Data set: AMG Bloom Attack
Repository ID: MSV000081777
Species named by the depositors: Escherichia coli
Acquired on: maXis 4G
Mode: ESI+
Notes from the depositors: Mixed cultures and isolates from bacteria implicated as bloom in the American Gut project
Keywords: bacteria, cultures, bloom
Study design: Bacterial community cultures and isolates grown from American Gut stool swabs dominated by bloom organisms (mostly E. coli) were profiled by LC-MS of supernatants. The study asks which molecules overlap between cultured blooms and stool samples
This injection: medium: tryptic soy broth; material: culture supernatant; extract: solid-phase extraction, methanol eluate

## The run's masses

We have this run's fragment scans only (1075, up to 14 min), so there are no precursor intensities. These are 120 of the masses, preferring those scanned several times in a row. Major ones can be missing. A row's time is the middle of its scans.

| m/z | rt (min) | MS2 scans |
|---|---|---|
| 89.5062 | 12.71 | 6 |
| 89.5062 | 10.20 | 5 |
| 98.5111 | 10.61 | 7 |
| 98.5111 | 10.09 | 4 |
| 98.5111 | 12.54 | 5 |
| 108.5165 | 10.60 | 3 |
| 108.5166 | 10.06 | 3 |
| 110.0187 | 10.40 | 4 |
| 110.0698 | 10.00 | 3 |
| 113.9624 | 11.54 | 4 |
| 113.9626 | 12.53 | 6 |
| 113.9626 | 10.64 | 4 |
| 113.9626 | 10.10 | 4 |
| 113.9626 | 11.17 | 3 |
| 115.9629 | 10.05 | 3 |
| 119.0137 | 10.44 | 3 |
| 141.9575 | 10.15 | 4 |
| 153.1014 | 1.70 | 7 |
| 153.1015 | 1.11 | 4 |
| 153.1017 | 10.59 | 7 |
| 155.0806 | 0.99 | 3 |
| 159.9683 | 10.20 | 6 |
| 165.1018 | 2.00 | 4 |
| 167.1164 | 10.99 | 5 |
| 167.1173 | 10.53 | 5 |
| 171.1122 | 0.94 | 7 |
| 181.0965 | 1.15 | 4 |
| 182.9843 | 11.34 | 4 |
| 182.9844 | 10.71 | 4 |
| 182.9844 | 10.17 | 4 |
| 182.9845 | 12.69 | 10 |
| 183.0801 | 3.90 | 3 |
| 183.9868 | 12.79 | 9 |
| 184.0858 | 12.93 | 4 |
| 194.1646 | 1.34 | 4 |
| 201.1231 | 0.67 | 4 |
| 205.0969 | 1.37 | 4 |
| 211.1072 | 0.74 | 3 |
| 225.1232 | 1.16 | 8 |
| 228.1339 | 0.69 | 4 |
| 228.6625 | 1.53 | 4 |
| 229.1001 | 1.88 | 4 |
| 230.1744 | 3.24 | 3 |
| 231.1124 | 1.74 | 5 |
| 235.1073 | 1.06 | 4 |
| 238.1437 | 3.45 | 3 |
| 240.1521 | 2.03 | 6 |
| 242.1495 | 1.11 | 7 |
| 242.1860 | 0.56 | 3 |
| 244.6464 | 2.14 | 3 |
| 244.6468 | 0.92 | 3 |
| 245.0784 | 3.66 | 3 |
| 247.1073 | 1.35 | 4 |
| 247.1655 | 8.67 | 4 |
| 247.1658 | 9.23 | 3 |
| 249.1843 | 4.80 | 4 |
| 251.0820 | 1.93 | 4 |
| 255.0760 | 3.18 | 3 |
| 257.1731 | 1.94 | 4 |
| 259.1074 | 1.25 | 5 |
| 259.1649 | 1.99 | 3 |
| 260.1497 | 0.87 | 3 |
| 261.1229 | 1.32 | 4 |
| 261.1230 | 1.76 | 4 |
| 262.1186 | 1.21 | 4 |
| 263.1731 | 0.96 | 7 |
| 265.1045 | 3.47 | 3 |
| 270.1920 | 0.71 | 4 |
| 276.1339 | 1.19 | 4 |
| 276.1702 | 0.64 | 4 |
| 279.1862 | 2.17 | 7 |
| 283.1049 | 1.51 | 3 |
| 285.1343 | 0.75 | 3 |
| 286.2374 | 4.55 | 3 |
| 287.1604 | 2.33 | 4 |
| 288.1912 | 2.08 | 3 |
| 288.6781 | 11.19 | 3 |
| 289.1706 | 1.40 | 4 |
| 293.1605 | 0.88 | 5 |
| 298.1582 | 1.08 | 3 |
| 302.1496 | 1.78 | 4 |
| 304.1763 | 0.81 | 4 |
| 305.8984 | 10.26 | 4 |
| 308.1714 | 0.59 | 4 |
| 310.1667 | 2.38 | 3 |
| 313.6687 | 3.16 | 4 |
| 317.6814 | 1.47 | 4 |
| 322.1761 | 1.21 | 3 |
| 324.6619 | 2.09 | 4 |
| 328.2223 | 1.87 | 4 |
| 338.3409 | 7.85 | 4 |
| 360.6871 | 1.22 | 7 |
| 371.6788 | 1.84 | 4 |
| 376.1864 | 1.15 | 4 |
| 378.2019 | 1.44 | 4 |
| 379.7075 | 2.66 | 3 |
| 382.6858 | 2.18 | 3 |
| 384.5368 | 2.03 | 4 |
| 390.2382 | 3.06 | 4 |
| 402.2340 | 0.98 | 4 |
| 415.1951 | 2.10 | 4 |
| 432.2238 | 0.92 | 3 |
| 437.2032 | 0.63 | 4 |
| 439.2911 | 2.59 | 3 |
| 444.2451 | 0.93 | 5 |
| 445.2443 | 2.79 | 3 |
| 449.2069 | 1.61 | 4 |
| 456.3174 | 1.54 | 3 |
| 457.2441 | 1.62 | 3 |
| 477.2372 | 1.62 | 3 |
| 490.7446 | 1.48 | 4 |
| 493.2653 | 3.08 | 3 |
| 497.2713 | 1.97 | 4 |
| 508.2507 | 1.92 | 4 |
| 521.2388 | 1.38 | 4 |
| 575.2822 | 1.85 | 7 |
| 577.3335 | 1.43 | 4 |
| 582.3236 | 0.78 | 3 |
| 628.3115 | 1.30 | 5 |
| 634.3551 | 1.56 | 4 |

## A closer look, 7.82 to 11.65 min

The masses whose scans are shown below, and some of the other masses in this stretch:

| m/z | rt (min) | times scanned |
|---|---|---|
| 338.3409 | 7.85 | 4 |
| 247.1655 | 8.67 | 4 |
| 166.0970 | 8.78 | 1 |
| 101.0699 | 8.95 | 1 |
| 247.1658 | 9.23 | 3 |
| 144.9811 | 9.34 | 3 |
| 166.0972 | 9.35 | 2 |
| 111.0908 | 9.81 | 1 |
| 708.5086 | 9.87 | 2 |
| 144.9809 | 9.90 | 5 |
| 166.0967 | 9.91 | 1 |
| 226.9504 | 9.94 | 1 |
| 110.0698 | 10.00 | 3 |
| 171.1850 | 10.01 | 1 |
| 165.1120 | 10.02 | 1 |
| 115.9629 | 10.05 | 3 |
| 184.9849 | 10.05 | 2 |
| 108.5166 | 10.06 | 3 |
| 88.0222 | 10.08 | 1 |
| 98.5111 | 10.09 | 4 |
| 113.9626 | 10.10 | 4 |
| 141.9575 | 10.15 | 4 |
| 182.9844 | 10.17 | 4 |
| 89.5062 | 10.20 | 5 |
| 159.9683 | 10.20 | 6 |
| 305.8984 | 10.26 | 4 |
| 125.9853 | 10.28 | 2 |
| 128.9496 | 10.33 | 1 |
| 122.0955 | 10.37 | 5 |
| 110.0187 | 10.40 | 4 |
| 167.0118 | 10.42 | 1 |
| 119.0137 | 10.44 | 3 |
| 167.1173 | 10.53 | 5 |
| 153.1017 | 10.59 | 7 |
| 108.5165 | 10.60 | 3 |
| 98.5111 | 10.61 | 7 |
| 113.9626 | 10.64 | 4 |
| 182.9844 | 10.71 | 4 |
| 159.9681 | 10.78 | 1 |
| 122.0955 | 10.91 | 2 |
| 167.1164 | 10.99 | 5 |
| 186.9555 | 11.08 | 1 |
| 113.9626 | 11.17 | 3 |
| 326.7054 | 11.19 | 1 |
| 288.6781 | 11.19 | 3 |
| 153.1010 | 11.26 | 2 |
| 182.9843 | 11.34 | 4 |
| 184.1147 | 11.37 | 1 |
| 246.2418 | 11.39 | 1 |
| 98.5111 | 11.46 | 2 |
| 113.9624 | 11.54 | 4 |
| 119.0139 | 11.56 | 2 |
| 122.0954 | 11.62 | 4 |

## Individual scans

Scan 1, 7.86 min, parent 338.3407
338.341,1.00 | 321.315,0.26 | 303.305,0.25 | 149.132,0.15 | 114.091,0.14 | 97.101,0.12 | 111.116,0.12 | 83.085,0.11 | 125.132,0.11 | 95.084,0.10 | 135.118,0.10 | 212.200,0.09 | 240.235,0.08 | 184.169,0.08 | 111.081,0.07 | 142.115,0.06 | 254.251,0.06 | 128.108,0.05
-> C22H43NO, [M+H]+: FA 22:1 amide or an isomer (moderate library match).
Peaks: 83.085 = C6H11+; 95.084 = C7H11+; 97.101 = C7H13+; 111.081 = C7H11O+; 111.116 = C8H15+; 114.091 = C6H12NO+; 125.132 = C9H17+; 128.108 = C7H14NO+; 135.118 = C10H15+; 149.132 = C11H17+; 184.169 = C11H22NO+; 212.200 = C13H26NO+; 303.305 = C22H39+ (loss of H2O + NH3); 321.315 = C22H41O+ (loss of NH3); 338.341 = C22H44NO+ precursor

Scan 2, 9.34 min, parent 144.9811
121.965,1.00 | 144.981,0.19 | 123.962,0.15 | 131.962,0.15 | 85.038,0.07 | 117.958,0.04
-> Likely inorganic or metal-containing ion.

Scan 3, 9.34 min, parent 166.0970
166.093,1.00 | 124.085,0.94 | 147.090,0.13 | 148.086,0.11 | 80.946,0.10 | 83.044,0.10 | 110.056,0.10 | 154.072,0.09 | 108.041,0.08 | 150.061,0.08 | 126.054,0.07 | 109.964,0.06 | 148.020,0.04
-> Neutral losses: H2O to 148.086, C2H2O to 124.085. Tentative formulas, best first: C8H12N3O+ 0.57. Top candidate: [M+H]+ of C8H11N3O. Under C8H12N3O+: assigned product ions: 148.086 C8H10N3+, 124.085 C6H10N3+. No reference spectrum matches.

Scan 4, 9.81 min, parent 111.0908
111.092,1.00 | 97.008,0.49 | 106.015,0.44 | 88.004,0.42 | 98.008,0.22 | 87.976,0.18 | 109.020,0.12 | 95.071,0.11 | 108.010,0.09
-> Ion formula probably C6H11N2+. A better scan would help confirm this. Much of the strong signal is not assigned to this ion.

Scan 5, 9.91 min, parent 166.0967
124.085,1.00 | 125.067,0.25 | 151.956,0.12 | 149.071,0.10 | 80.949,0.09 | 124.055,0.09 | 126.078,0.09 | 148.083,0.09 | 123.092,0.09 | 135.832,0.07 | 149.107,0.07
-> Likely formula C8H11N3O ([M+H]+, ion C8H12N3O+). Class: Organonitrogen compounds. A better scan would help confirm this.
Peaks: 123.092 = C7H11N2+ (loss of HNCO); 124.085 = C6H10N3+ (loss of C2H2O); 149.071 = C8H9N2O+ (loss of NH3)
Structure candidates for C8H11N3O [M+H]+, most likely first: N-(2,5-dimethylpyrimidin-4-yl)acetamide, CC(=O)Nc1nc(C)ncc1C (in silico), p=0.07; N-(2,6-dimethylpyrimidin-4-yl)acetamide, CC(=O)Nc1cc(C)nc(C)n1 (in silico), p=0.06; N-(4,6-dimethylpyrimidin-2-yl)acetamide, CC(=O)Nc1nc(C)cc(C)n1, p=0.05; not listed, p=0.82

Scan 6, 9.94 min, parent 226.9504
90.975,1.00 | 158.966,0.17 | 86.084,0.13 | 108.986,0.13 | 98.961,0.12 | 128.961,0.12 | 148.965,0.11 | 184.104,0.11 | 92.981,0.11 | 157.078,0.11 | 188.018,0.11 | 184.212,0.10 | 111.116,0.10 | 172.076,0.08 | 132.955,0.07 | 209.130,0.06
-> Likely salt cluster ion. A better scan would help confirm this.

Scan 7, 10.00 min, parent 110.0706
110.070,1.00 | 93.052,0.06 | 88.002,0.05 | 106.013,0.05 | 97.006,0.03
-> Ion formula probably C5H8N3+.

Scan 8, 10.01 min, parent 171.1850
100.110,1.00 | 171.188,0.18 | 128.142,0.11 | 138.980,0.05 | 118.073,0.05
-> The ion is C10H23N2+. A better scan would help confirm this. Much of the strong signal is not assigned to this ion.

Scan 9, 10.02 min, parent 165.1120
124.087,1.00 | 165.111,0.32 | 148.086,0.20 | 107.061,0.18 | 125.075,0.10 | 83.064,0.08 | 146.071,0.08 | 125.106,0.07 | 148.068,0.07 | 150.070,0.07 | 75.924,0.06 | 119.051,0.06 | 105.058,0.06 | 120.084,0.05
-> Ion formula probably C8H13N4+. A better scan would help confirm this.
Peaks: 107.061 = C6H7N2+ (loss of C2H6N2); 124.087 = C6H10N3+ (loss of C2H3N); 125.106 = C7H13N2+ (loss of CN2); 148.086 = C8H10N3+ (loss of NH3)

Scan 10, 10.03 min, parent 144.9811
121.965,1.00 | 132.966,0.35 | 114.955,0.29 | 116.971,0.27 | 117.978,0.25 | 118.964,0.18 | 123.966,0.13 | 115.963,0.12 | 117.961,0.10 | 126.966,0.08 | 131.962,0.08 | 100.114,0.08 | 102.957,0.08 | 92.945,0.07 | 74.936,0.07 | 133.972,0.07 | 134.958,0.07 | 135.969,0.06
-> Likely inorganic or metal-containing ion. A better scan would help confirm this.

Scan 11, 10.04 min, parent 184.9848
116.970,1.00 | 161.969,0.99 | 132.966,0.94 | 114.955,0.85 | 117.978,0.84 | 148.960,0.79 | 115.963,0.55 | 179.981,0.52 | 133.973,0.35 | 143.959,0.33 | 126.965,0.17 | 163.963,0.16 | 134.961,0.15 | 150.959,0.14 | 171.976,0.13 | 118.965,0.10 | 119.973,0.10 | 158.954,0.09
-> Likely inorganic or metal-containing ion.

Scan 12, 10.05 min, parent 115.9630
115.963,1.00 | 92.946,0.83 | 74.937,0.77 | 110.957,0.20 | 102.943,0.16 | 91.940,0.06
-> Likely inorganic or metal-containing ion.

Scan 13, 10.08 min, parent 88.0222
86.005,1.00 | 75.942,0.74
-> Ion formula probably C3H6NS+. A better scan would help confirm this.

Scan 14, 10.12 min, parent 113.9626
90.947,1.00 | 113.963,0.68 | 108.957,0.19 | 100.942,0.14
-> Likely inorganic or metal-containing ion. A better scan would help confirm this.

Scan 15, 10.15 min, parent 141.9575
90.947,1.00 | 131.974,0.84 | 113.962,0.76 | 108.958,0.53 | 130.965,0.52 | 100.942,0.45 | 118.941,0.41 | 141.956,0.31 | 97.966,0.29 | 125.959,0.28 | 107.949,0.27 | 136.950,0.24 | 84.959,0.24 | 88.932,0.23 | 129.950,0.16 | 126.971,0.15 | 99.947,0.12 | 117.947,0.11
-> Likely inorganic or metal-containing ion.

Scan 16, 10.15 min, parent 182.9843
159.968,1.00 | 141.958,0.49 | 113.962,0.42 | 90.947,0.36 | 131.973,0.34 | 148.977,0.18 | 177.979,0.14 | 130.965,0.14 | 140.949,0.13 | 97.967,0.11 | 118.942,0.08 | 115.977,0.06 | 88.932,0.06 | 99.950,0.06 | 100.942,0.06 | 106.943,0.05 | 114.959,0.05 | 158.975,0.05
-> Likely inorganic or metal-containing ion.

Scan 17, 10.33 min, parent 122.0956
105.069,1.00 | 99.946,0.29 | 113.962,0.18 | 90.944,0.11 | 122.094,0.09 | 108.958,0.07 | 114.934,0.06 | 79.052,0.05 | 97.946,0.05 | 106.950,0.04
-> The ion is C8H12N+. Class: Benzene and substituted derivatives.
Peaks: 105.069 = C8H9+ (loss of NH3)

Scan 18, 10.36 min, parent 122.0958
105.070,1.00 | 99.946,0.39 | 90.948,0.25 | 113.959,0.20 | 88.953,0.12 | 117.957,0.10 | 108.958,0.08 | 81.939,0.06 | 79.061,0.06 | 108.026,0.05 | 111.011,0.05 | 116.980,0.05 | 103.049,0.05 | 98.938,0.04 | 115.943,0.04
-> The ion is C8H12N+.
Peaks: 105.070 = C8H9+ (loss of NH3)

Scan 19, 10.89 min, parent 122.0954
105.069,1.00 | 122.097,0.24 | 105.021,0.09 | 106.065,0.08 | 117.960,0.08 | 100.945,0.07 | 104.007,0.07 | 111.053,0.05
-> The ion is C8H12N+.
Peaks: 105.069 = C8H9+ (loss of NH3); 106.065 = C7H8N+ (loss of CH4); 122.097 = C8H12N+ precursor

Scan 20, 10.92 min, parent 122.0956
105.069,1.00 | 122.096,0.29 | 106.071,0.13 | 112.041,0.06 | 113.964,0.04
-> The ion is C8H12N+.
Peaks: 105.069 = C8H9+ (loss of NH3); 122.096 = C8H12N+ precursor

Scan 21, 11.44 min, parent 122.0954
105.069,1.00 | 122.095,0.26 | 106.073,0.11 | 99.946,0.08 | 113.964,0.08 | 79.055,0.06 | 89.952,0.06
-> The ion is C8H12N+. Class: Benzene and substituted derivatives.
Peaks: 79.055 = C6H7+ (loss of C2H5N); 105.069 = C8H9+ (loss of NH3); 122.095 = C8H12N+ precursor

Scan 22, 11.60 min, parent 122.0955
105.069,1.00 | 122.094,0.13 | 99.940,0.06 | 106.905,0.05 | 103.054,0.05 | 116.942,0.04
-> The ion is C8H12N+.
Peaks: 105.069 = C8H9+ (loss of NH3); 122.094 = C8H12N+ precursor

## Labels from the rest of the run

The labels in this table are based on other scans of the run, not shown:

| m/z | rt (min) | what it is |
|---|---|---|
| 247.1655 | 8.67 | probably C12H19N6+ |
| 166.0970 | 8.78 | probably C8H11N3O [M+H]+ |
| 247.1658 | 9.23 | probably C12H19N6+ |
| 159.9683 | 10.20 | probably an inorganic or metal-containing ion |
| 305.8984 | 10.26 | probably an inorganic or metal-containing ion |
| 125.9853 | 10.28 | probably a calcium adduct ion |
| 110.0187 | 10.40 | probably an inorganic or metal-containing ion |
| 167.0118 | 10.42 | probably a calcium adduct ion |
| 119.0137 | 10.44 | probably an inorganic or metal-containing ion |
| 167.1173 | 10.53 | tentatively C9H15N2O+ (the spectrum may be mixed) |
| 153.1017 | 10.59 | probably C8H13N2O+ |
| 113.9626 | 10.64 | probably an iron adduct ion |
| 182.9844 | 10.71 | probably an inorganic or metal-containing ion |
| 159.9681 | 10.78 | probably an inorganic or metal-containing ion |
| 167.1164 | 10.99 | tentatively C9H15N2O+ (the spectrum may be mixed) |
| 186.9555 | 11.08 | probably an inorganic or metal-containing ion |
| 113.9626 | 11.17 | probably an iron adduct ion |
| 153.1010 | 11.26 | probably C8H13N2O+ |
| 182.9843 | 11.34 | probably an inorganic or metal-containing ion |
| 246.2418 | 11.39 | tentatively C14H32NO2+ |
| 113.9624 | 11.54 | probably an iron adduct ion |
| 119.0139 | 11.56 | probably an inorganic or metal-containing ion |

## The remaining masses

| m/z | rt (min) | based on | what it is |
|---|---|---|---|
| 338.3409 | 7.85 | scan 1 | tentatively FA 22:1 amide or an isomer, C22H43NO [M+H]+, usually a lab contaminant |
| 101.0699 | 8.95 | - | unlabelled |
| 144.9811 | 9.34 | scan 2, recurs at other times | probably an inorganic or metal-containing ion (perhaps background, or a peak's tail) |
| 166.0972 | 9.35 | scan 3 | unlabelled |
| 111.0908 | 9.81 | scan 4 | tentatively C6H11N2+ (the spectrum may be mixed) |
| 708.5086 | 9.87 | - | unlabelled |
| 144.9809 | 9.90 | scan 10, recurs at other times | probably an inorganic or metal-containing ion (perhaps background, or a peak's tail) |
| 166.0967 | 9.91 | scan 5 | probably C8H11N3O [M+H]+ |
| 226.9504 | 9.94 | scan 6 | probably a salt cluster ion |
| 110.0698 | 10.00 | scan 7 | tentatively C5H8N3+ |
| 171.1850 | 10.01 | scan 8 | probably C10H23N2+ (the spectrum may be mixed) |
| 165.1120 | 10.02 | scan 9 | tentatively C8H13N4+ |
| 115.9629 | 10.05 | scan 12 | probably an inorganic or metal-containing ion |
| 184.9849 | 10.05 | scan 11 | probably an inorganic or metal-containing ion |
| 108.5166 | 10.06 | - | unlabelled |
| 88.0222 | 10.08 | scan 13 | tentatively C3H6NS+ |
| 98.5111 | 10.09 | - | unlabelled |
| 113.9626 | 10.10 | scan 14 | probably an inorganic or metal-containing ion |
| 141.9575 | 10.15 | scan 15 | probably an inorganic or metal-containing ion |
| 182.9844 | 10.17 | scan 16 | probably an inorganic or metal-containing ion |
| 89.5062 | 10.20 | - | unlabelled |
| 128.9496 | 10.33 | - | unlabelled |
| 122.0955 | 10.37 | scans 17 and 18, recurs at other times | C8H12N+ (perhaps background, or a peak's tail) |
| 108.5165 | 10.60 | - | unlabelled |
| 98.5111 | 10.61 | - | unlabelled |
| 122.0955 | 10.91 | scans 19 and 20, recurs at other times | C8H12N+ (perhaps background, or a peak's tail) |
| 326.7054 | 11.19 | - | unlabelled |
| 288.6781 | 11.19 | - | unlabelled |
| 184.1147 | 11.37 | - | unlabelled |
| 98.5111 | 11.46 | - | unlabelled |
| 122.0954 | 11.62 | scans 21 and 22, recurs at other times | C8H12N+ (perhaps background, or a peak's tail) |